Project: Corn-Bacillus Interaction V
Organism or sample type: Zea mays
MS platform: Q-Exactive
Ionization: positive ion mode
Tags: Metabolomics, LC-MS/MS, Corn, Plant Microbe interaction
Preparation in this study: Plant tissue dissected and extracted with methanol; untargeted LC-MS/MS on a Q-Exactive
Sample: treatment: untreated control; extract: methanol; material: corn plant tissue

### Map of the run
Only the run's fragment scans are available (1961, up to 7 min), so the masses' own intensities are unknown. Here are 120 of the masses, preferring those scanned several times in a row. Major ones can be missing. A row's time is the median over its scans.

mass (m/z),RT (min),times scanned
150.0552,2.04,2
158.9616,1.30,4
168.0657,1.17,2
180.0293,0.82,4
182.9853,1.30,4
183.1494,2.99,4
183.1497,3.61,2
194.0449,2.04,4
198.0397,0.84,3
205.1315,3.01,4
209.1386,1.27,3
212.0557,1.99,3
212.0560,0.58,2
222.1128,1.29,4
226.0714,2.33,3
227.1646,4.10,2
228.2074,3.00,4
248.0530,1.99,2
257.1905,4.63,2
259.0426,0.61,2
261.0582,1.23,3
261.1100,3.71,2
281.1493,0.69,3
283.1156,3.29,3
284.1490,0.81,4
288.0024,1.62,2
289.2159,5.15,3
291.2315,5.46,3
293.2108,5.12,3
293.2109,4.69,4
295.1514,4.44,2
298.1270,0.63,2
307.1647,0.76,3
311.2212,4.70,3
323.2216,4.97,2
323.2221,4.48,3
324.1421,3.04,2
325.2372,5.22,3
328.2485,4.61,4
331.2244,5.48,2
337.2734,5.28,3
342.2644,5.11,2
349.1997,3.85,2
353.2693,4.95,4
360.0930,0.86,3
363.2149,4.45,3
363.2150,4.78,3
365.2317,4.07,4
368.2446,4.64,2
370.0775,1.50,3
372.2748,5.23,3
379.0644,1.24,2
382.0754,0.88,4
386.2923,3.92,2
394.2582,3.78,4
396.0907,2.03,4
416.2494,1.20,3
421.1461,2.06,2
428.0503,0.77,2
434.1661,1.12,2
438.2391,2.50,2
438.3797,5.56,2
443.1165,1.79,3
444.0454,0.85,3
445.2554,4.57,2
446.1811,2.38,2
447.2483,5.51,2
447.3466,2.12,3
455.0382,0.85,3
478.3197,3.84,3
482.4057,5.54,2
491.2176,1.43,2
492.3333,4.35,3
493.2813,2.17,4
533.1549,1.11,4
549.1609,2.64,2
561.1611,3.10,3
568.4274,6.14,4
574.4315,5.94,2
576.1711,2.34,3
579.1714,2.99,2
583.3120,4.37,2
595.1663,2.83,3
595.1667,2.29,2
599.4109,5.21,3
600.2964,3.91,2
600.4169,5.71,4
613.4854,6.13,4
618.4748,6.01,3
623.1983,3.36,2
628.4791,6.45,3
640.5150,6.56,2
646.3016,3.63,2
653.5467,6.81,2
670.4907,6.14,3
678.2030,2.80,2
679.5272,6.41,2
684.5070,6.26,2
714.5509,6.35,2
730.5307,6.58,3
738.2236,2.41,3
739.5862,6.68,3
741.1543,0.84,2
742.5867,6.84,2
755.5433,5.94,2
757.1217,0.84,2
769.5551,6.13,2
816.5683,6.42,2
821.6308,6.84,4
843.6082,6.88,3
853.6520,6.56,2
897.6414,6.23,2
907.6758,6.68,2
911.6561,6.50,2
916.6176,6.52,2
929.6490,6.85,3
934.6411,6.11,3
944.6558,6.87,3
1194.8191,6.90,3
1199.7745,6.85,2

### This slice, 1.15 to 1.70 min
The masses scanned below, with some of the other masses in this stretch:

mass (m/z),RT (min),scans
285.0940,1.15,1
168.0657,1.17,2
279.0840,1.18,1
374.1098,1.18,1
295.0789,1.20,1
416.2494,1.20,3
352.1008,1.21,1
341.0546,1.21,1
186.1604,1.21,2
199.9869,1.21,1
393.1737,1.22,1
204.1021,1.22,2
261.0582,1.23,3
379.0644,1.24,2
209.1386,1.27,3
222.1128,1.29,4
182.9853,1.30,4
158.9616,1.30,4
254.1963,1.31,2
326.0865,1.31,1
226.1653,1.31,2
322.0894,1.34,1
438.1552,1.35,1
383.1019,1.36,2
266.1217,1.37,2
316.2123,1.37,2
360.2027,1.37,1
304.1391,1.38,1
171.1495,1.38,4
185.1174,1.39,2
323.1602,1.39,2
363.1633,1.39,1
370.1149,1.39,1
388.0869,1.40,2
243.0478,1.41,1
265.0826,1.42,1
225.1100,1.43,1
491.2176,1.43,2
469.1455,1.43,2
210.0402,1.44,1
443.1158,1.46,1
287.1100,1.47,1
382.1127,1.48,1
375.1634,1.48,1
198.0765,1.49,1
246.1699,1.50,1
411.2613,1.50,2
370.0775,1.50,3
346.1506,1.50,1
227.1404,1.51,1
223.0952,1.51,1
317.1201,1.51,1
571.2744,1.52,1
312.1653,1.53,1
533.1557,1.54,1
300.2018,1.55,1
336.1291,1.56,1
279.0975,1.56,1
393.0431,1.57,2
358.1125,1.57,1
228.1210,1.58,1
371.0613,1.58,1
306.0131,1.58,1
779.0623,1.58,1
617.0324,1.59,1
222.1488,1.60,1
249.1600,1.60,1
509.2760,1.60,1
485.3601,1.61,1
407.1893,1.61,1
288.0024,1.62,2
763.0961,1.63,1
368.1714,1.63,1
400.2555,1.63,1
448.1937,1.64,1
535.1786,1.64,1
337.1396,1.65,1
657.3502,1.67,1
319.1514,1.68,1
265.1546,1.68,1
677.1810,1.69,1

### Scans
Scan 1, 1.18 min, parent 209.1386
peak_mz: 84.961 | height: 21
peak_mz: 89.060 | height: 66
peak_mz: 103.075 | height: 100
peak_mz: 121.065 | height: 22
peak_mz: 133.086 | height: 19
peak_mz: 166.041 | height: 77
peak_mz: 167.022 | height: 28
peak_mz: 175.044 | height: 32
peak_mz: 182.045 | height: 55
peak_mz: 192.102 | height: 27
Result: C9H21O5+; most likely C9H20O5 as [M+H]+. No structure assigned. Much of the strong signal is not assigned to this ion.

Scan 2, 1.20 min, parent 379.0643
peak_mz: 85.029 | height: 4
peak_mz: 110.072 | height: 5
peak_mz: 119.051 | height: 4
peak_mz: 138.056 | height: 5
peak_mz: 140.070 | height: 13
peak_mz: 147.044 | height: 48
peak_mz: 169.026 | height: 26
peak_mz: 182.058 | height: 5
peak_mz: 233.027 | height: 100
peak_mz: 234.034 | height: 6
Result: Tentatively Coumaroyl + C6H9O8, O=C(C=Cc1ccc(O)cc1)OC(C(=O)O)C(O)C(O)C(O)C(=O)O (C15H16O10, [M+Na]+). (p = 0.65).
Chance of each structure for C15H16O10 [M+Na]+: Coumaroyl + C6H9O8, O=C(C=Cc1ccc(O)cc1)OC(C(=O)O)C(O)C(O)C(O)C(=O)O, p=0.65; not listed, p=0.35
Peak assignments: 233.027 = C6H10NaO8+; 169.026 = C9H6NaO2+; 147.044 = C9H7O2+; 85.029 = C4H5O2+

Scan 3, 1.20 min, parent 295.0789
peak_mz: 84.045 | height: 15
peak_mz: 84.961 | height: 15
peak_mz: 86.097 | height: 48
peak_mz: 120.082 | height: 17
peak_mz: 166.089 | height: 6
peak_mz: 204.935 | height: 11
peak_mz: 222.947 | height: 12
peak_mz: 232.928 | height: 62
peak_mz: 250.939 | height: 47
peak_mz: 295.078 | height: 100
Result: Reads as inorganic or metal-containing ion. (p = 0.80)

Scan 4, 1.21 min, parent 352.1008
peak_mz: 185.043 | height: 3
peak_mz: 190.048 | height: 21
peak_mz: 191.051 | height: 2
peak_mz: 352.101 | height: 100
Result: C14H19NNaO8+; most likely C14H19NO8 as [M+Na]+. No structure assigned. (p = 0.71).
Chance of each structure for C14H19NO8 [M+Na]+: Lithospermoside, N#CC=C1C=CC(O)C(O)C1OC1OC(CO)C(O)C(O)C1O, p=0.10; not listed, p=0.90
Peak assignments: 352.101 = C14H19NNaO8+ (precursor); 190.048 = C8H9NNaO3+; 185.043 = C6H10NaO5+

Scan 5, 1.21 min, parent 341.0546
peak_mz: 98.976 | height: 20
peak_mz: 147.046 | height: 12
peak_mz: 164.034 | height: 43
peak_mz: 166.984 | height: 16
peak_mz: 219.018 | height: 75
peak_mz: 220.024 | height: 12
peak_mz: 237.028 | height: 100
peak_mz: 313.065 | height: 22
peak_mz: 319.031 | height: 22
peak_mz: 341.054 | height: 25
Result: Tentative formulas, best first: C12H13N4O6S+ 0.22.

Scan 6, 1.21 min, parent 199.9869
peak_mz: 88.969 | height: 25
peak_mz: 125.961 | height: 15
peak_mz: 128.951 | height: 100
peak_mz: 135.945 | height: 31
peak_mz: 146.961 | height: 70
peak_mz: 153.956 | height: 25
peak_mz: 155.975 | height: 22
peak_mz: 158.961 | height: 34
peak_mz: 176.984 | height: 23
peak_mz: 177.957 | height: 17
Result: Reads as inorganic or metal-containing ion. (p = 0.80)

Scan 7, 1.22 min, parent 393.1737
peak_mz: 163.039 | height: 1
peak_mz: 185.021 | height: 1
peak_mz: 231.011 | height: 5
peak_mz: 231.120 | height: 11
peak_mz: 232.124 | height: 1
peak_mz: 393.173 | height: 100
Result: C15H30NaO10+; most likely C15H30O10 as [M+Na]+. No structure assigned. This scan alone may not settle the call. (p = 0.79).
Peak assignments: 393.173 = C15H30NaO10+ (precursor); 231.120 = C9H20NaO5+; 163.039 = C9H7O3+

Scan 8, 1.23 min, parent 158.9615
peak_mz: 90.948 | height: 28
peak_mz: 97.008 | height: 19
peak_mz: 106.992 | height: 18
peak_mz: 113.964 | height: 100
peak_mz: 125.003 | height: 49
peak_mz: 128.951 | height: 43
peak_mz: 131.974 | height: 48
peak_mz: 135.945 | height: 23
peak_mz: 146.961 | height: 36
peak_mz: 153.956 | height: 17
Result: Reads as salt cluster ion. (p = 0.80)

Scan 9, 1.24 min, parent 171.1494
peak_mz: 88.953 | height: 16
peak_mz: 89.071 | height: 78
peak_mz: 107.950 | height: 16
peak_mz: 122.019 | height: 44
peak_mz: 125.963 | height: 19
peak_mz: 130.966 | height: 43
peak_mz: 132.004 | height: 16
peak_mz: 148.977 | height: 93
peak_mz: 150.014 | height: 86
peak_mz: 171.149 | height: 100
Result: Tentative composition C9H19N2O+. This scan alone may not settle the call. Much of the strong signal is not assigned to this ion.

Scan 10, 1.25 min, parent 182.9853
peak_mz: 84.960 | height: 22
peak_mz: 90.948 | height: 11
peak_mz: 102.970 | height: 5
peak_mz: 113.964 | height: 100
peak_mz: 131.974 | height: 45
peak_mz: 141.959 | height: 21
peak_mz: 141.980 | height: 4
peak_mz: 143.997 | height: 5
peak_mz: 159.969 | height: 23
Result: Reads as inorganic or metal-containing ion. (p = 0.80)

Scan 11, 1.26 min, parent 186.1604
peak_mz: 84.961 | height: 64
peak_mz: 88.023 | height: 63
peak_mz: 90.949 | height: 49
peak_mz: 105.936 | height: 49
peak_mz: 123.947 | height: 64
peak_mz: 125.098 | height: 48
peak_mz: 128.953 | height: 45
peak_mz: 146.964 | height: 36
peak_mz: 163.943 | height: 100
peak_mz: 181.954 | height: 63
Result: No confident match or formula.

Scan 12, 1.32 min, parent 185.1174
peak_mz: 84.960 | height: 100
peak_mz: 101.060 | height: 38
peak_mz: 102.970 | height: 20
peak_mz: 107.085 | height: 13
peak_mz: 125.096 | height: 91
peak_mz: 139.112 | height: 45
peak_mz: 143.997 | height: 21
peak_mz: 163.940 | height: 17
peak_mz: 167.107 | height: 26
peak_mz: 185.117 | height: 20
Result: C10H17O3+; most likely C10H16O3 as [M+H]+. No structure assigned. (p = 0.85).
Peak assignments: 185.117 = C10H17O3+ (precursor); 167.107 = C10H15O2+ (loss of H2O); 139.112 = C9H15O+ (loss of CH2O2); 125.096 = C8H13O+ (loss of C2H4O2); 107.085 = C8H11+ (loss of C2H6O3); 101.060 = C5H9O2+ (loss of C5H8O)

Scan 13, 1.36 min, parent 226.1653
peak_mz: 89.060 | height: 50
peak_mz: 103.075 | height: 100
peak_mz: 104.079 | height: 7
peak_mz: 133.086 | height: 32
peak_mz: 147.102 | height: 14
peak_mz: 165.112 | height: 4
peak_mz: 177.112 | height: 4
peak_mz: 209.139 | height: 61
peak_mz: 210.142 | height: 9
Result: Appears at about the same time as scan 1, and together they fit one molecule, C9H20O5, as [M+H]+ there and [M+NH4]+ here. [M+NH4]+ of C9H20O5, probably COCCOCCOCCOCCO. (p = 0.81). Likely class: Organooxygen compounds.
Chance of each structure for C9H20O5 [M+NH4]+: COCCOCCOCCOCCO, p=0.81; not listed, p=0.19
Peak assignments: 209.139 = C9H21O5+ (loss of NH3); 177.112 = C8H17O4+; 165.112 = C7H17O4+ (loss of C2H7NO); 147.102 = C7H15O3+ from *CCOCCOCCOC; 133.086 = C6H13O3+; 103.075 = C5H11O2+ from *CCOCCOC; 89.060 = C4H9O2+

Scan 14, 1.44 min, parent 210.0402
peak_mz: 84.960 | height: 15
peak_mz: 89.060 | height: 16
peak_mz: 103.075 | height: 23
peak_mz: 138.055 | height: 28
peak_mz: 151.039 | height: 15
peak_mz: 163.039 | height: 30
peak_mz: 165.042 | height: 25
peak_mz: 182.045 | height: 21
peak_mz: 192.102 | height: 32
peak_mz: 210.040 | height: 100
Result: Tentative composition C9H8NO5+. This scan alone may not settle the call.

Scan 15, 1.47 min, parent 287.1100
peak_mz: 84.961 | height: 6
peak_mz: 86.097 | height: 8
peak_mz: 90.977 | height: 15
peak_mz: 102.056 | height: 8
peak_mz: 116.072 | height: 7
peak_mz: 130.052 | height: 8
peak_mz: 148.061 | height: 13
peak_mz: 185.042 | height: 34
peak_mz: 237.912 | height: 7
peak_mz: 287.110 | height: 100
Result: Low-mass fragments fit 86.097 C5H12N+. Possible markers: 86.097 (leucine or isoleucine immonium).

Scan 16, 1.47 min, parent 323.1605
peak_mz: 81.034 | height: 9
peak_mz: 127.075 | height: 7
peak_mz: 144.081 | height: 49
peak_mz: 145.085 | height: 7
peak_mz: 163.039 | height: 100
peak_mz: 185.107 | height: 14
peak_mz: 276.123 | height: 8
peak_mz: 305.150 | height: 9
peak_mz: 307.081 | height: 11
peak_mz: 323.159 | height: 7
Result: C16H23N2O5+; most likely C16H22N2O5 as [M+H]+. No structure assigned. This scan alone may not settle the call. (p = 0.88).
Chance of each structure for C16H22N2O5 [M+H]+: OCC1OC(O)C(NCCc2c[nH]c3ccccc23)C(O)C1O (in silico), p=0.06; NCCc1cn(C2OC(CO)C(O)C(O)C2O)c2ccccc12, p=0.05; not listed, p=0.89
Peak assignments: 323.159 = C16H23N2O5+ (precursor); 305.150 = C16H21N2O4+ (loss of H2O); 276.123 = C15H18NO4+ (loss of CH5NO); 185.107 = C12H13N2+; 163.039 = C9H7O3+; 144.081 = C10H10N+; 127.075 = C7H11O2+; 81.034 = C5H5O+

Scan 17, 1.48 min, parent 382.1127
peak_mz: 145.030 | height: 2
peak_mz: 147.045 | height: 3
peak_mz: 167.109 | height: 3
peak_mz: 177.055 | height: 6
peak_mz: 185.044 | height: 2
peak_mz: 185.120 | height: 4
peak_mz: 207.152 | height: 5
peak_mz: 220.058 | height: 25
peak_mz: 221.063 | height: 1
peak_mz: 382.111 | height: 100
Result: Tentative composition C15H21NNaO9+. (p = 0.67).
Peak assignments: 382.111 = C15H21NNaO9+ (precursor); 220.058 = C9H11NNaO4+; 185.120 = C13H15N+•; 185.044 = C8H9O5+; 177.055 = C10H9O3+; 147.045 = C9H7O2+

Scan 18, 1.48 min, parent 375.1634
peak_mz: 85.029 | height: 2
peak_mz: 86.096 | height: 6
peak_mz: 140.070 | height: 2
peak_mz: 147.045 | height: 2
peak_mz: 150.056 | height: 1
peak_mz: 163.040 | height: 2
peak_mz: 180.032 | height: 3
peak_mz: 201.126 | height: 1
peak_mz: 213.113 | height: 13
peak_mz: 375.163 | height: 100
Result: Low-mass fragments fit 86.096 C5H12N+, 85.029 C4H5O2+. Possible markers: 86.096 (leucine or isoleucine immonium).

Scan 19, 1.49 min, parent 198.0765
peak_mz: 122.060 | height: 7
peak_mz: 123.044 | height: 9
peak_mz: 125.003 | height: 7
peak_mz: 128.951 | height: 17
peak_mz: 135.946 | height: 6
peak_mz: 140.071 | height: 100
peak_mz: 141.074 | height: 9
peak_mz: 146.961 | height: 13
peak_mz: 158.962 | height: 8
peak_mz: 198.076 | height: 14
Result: C9H12NO4+; most likely C9H11NO4 as [M+H]+. No structure assigned. This scan alone may not settle the call. (p = 0.72).
Peak assignments: 198.076 = C9H12NO4+ (precursor); 140.071 = C7H10NO2+ (loss of C2H2O2); 123.044 = C7H7O2+ (loss of C2H5NO2); 122.060 = C7H8NO+ (loss of C2H4O3)

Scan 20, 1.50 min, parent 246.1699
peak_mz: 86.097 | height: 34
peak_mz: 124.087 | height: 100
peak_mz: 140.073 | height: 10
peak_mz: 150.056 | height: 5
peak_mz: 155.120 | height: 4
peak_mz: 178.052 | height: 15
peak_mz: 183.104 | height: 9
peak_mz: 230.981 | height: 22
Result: Tentative composition C12H24NO4+. The call may need more than this one scan.

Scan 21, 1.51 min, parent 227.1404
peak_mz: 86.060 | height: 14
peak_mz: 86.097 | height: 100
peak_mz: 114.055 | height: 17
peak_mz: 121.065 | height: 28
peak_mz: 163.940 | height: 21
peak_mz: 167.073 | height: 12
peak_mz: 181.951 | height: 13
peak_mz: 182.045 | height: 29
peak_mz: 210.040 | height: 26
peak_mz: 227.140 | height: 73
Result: C11H19N2O3+; most likely C11H18N2O3 as [M+H]+. No structure assigned. (p = 0.70).
Peak assignments: 227.140 = C11H19N2O3+ (precursor); 121.065 = C8H9O+; 114.055 = C5H8NO2+; 86.097 = C5H12N+; 86.060 = C4H8NO+

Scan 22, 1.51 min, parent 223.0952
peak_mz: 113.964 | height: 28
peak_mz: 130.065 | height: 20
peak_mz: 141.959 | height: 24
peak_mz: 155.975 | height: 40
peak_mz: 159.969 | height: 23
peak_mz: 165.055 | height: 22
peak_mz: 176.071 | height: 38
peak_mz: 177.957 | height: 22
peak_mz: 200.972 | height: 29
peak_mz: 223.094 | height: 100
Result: Tentative composition C10H16NaO4+. This scan alone may not settle the call. Much of the strong signal is not assigned to this ion.

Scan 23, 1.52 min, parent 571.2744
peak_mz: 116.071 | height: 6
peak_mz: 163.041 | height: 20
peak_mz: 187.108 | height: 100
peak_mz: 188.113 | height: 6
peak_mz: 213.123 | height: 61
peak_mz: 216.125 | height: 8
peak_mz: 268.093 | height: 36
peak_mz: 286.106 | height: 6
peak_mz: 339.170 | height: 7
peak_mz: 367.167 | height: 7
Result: C24H39N6O10+; most likely C24H38N6O10 as [M+H]+. No structure assigned. (p = 0.76).
Peak assignments: 367.167 = C21H23N2O4+; 268.093 = C11H14N3O5+; 216.125 = C11H14N5+; 213.123 = C10H17N2O3+; 187.108 = C8H15N2O3+; 116.071 = C5H10NO2+

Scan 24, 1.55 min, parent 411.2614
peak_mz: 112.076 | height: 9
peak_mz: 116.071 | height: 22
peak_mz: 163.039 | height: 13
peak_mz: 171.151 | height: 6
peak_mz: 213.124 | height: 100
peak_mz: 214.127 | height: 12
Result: [M+H]+ of C20H34N4O5; probably CC(C)C(N)C(=O)NC(C(=O)N1CCCC1C(=O)N1CCCC1C(=O)O)C(C)C or a near isomer. (p = 0.76). Likely class: Polypeptides.
Peak assignments: 213.124 = C10H17N2O3+; 163.039 = C9H7O3+; 116.071 = C5H10NO2+; 112.076 = C6H10NO+

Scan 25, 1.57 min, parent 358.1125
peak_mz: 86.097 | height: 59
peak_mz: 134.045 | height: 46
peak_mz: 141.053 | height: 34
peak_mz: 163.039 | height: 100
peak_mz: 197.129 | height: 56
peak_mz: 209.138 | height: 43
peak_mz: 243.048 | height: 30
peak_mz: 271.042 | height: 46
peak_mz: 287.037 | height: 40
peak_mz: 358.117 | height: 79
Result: Low-mass fragments fit 86.097 C5H12N+. Possible markers: 86.097 (leucine or isoleucine immonium).

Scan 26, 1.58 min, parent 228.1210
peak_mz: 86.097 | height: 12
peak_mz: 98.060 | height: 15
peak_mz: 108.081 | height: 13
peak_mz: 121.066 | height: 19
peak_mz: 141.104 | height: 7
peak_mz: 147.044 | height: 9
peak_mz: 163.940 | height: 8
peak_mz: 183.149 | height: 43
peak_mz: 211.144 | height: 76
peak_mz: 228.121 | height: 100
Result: Low-mass fragments fit 86.097 C5H12N+. Possible markers: 86.097 (leucine or isoleucine immonium).

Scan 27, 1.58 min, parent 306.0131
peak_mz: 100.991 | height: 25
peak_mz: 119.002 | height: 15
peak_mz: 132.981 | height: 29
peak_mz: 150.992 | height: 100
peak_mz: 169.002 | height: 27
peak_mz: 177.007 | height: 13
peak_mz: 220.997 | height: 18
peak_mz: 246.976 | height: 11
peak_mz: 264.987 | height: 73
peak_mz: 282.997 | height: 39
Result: Likely iron adduct ion: FeC6H15N2O7Na+. (p = 0.83)

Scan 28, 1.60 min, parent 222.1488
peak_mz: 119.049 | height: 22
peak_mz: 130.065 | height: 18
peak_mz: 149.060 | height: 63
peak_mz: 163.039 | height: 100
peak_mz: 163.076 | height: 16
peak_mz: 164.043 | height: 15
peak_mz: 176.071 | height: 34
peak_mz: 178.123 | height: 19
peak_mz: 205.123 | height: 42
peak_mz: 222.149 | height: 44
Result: Tentative composition C13H20NO2+. (p = 0.86).
Peak assignments: 222.149 = C13H20NO2+ (precursor); 205.123 = C13H17O2+ (loss of NH3); 178.123 = C11H16NO+ (loss of C2H4O); 163.076 = C10H11O2+ (loss of C3H9N); 149.060 = C9H9O2+ (loss of C4H11N); 119.049 = C8H7O+

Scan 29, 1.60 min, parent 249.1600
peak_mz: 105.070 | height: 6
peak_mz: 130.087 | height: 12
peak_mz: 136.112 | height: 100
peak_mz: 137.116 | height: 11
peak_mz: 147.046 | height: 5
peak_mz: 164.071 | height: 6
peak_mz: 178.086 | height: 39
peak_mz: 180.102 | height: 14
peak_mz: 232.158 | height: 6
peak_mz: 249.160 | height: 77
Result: Tentative formulas, best first: C14H21N2O2+ 0.81. Top candidate: [M+H]+ of C14H20N2O2. If C14H21N2O2+: fragments: 180.102 C10H14NO2+, 178.086 C10H12NO2+, 164.071 C9H10NO2+, 136.112 C9H14N+, 130.087 C6H12NO2+, 105.070 C8H9+.

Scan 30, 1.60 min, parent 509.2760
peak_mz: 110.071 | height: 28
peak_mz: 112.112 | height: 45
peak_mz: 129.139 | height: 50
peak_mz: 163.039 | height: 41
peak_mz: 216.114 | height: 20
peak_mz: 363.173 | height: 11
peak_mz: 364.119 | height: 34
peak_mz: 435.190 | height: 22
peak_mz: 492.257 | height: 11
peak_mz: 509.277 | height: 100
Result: C28H37N4O5+; most likely C28H36N4O5 as [M+H]+. No structure assigned. This scan alone may not settle the call. (p = 0.89).
Peak assignments: 509.277 = C28H37N4O5+ (precursor); 435.190 = C25H27N2O5+ (loss of C3H10N2); 364.119 = C21H18NO5+; 216.114 = C12H14N3O+; 163.039 = C9H7O3+; 129.139 = C7H17N2+; 112.112 = C7H14N+; 110.071 = C5H8N3+

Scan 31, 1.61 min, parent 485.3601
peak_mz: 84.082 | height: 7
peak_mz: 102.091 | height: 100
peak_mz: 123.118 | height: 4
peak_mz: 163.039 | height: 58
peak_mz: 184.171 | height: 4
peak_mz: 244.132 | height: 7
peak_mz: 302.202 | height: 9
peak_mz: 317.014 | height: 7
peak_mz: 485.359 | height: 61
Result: Tentatively CC1(C)CC(OC(=O)CCC(=O)OC2CC(C)(C)N(CCO)C(C)(C)C2)CC(C)(C)N1CCO (C26H48N2O6, [M+H]+). (p = 0.67).
Chance of each structure for C26H48N2O6 [M+H]+: CC1(C)CC(OC(=O)CCC(=O)OC2CC(C)(C)N(CCO)C(C)(C)C2)CC(C)(C)N1CCO, p=0.67; CCON1C(C)(C)CC(OC(=O)CCC(=O)OC2CC(C)(C)N(OCC)C(C)(C)C2)CC1(C)C, p=0.04; not listed, p=0.29
Peak assignments: 485.359 = C26H49N2O6+ (precursor); 244.132 = C15H18NO2+; 163.039 = C9H7O3+; 123.118 = C9H15+; 102.091 = C5H12NO+; 84.082 = C5H10N+

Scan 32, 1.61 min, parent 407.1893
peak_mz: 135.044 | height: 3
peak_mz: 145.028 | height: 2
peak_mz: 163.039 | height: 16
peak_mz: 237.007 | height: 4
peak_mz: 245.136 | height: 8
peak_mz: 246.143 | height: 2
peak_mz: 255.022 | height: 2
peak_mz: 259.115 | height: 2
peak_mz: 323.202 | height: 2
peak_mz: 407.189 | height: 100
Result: Mass differences fit C6H10O5 to 245.136.

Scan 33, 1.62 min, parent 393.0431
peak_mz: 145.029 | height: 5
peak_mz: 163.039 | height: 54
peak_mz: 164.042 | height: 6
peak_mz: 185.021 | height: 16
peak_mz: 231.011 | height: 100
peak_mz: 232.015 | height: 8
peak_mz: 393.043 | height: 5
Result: Tentatively 2-O-Caffeoylhydroxycitric acid, O=C(O)CC(O)(C(=O)O)C(OC(=O)C=Cc1ccc(O)c(O)c1)C(=O)O (C15H14O11, [M+Na]+). (p = 0.59).
Chance of each structure for C15H14O11 [M+Na]+: 2-O-Caffeoylhydroxycitric acid, O=C(O)CC(O)(C(=O)O)C(OC(=O)C=Cc1ccc(O)c(O)c1)C(=O)O, p=0.59; not listed, p=0.41
Peak assignments: 393.043 = C15H14NaO11+ (precursor); 231.011 = C6H8NaO8+; 185.021 = C9H6NaO3+; 163.039 = C9H7O3+; 145.029 = C9H5O2+

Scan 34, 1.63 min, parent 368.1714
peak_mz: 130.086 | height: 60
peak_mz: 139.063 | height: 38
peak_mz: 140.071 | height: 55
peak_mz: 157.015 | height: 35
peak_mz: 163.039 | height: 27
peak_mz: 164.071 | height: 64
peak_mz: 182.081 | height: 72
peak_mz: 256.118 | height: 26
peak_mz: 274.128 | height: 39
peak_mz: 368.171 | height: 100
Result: Tentative composition C18H26NO7+. This scan alone may not settle the call. (p = 0.67).
Peak assignments: 368.171 = C18H26NO7+ (precursor); 274.128 = C12H20NO6+ (loss of C6H6O); 256.118 = C12H18NO5+; 182.081 = C9H12NO3+; 164.071 = C9H10NO2+; 163.039 = C9H7O3+; 140.071 = C7H10NO2+; 139.063 = C7H9NO2+•; 130.086 = C6H12NO2+

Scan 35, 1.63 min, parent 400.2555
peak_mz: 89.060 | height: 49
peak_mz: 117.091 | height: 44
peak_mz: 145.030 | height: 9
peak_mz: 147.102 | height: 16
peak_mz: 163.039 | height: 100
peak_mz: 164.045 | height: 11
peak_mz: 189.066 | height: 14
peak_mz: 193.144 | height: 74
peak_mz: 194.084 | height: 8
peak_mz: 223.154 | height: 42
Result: Low-mass fragments fit 89.060 C4H9O2+. Possible markers: 89.060 (polyethylene glycol unit).

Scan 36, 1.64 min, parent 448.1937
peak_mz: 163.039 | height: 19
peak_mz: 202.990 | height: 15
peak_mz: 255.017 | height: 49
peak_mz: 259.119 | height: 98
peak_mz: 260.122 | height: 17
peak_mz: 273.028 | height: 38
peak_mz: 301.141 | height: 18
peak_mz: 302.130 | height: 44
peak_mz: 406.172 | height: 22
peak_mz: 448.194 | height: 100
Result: Tentative composition C19H26N7O6+. (p = 0.56).
Peak assignments: 448.194 = C19H26N7O6+ (precursor); 406.172 = C18H24N5O6+ (loss of CH2N2); 273.028 = C13H7NO6+•; 163.039 = C9H7O3+

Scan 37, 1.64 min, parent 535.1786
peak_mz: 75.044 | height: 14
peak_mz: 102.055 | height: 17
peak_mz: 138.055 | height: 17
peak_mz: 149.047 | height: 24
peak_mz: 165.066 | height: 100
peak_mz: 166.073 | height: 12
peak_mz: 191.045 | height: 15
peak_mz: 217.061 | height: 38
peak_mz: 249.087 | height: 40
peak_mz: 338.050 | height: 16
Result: Tentative composition C21H31N2O14+. Another ion of the same compound would help confirm this. (p = 0.53).
Peak assignments: 338.050 = C11H14O12+•; 249.087 = C12H13N2O4+; 217.061 = C11H9N2O3+; 191.045 = C9H7N2O3+; 166.073 = C8H10N2O2+•; 165.066 = C8H9N2O2+; 149.047 = C8H7NO2+•; 138.055 = C7H8NO2+; 102.055 = C4H8NO2+; 75.044 = C3H7O2+

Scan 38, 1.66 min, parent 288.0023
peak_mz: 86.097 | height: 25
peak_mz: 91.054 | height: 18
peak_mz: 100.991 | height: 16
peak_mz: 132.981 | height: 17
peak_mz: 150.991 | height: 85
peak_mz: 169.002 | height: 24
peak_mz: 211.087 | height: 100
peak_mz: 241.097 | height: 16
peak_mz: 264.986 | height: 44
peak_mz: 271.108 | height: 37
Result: Reads as metal adduct ion. (p = 0.53)

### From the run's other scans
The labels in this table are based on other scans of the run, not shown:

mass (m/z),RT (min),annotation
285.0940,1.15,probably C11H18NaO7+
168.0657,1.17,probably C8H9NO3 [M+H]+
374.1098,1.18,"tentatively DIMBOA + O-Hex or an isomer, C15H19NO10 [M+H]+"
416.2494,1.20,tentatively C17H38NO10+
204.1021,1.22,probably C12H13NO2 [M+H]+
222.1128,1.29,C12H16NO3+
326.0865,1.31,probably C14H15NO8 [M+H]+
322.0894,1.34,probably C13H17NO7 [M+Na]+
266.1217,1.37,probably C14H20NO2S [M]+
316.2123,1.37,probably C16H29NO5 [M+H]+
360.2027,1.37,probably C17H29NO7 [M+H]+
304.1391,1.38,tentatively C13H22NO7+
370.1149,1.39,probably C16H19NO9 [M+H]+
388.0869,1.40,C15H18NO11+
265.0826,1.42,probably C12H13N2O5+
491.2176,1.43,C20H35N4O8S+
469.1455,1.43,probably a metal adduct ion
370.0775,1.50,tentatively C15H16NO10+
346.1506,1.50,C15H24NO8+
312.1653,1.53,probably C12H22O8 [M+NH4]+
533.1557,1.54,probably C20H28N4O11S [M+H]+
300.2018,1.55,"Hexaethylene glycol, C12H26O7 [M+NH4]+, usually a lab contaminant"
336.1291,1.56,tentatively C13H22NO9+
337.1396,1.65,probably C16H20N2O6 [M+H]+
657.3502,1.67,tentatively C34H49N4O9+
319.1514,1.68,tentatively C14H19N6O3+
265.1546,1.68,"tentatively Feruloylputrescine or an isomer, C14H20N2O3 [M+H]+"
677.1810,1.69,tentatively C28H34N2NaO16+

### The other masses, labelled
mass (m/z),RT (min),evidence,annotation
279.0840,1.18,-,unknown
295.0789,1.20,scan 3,probably an inorganic or metal-containing ion
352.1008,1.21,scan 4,probably C14H19NO8 [M+Na]+
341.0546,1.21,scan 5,unknown
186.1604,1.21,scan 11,unknown
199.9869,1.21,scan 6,probably an inorganic or metal-containing ion
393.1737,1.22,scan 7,probably C15H30O10 [M+Na]+
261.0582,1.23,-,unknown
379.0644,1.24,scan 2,"tentatively Coumaroyl + C6H9O8, C15H16O10 [M+Na]+"
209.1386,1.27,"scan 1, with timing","probably [M+H]+ of the molecule that gives 226.1653 (likely COCCOCCOCCOCCO), usually a lab contaminant"
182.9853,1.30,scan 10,probably an inorganic or metal-containing ion
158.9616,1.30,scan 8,probably a salt cluster ion
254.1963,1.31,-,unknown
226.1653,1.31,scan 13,"likely COCCOCCOCCOCCO, C9H20O5 [M+NH4]+, usually a lab contaminant"
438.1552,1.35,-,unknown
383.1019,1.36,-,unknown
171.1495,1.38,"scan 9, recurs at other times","tentatively C9H19N2O+ (the spectrum may be mixed) (perhaps background, or a peak's tail)"
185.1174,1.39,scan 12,probably C10H16O3 [M+H]+
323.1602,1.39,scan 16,probably C16H22N2O5 [M+H]+
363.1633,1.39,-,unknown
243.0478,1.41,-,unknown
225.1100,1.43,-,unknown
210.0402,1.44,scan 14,tentatively C9H8NO5+
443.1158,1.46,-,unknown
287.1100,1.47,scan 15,unknown
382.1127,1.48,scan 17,tentatively C15H21NNaO9+
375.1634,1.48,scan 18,unknown
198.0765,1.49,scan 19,probably C9H11NO4 [M+H]+
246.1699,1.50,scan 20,tentatively C12H24NO4+
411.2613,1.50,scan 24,"likely CC(C)C(N)C(=O)NC(C(=O)N1CCCC1C(=O)N1CCCC1C(=O)O)C(C)C or an isomer, C20H34N4O5 [M+H]+"
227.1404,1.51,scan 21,probably C11H18N2O3 [M+H]+
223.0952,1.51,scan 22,tentatively C10H16NaO4+ (the spectrum may be mixed)
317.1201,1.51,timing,probably [M+Na]+ of the molecule that gives 312.1653 (C12H22O8)
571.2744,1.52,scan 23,probably C24H38N6O10 [M+H]+
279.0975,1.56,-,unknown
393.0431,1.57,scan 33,"tentatively 2-O-Caffeoylhydroxycitric acid, C15H14O11 [M+Na]+"
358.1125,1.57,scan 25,unknown
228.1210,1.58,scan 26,unknown
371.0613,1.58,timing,probably [M+H]+ of the molecule that gives 393.0431 (tentatively 2-O-Caffeoylhydroxycitric acid)
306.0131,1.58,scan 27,probably an iron adduct ion
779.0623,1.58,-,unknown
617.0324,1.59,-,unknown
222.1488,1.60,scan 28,tentatively C13H20NO2+
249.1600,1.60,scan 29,unknown
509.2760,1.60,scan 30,probably C28H36N4O5 [M+H]+
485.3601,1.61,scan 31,"tentatively CC1(C)CC(OC(=O)CCC(=O)OC2CC(C)(C)N(CCO)C(C)(C)C2)CC(C)(C)N1CCO, C26H48N2O6 [M+H]+, usually a lab contaminant"
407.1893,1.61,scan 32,unknown
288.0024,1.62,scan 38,probably a metal adduct ion
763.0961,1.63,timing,probably [2M+Na]+ of the molecule that gives 393.0431 (tentatively 2-O-Caffeoylhydroxycitric acid)
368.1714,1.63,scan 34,tentatively C18H26NO7+
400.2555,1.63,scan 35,unknown
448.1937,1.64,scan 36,tentatively C19H26N7O6+
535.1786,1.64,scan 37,tentatively C21H31N2O14+

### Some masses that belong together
- At 1.31 min, 2 masses probably come from one molecule, likely COCCOCCOCCOCCO (C9H20O5), usually a lab contaminant: 226.1653 [M+NH4]+ and 209.1386 [M+H]+.
- At 1.53 min, 2 masses probably come from one molecule, C12H22O8: 312.1653 [M+NH4]+ and 317.1201 [M+Na]+.
- At 1.57 min, 3 masses probably come from one molecule, tentatively 2-O-Caffeoylhydroxycitric acid (C15H14O11): 393.0431 [M+Na]+, 371.0613 [M+H]+ and 763.0961 [2M+Na]+.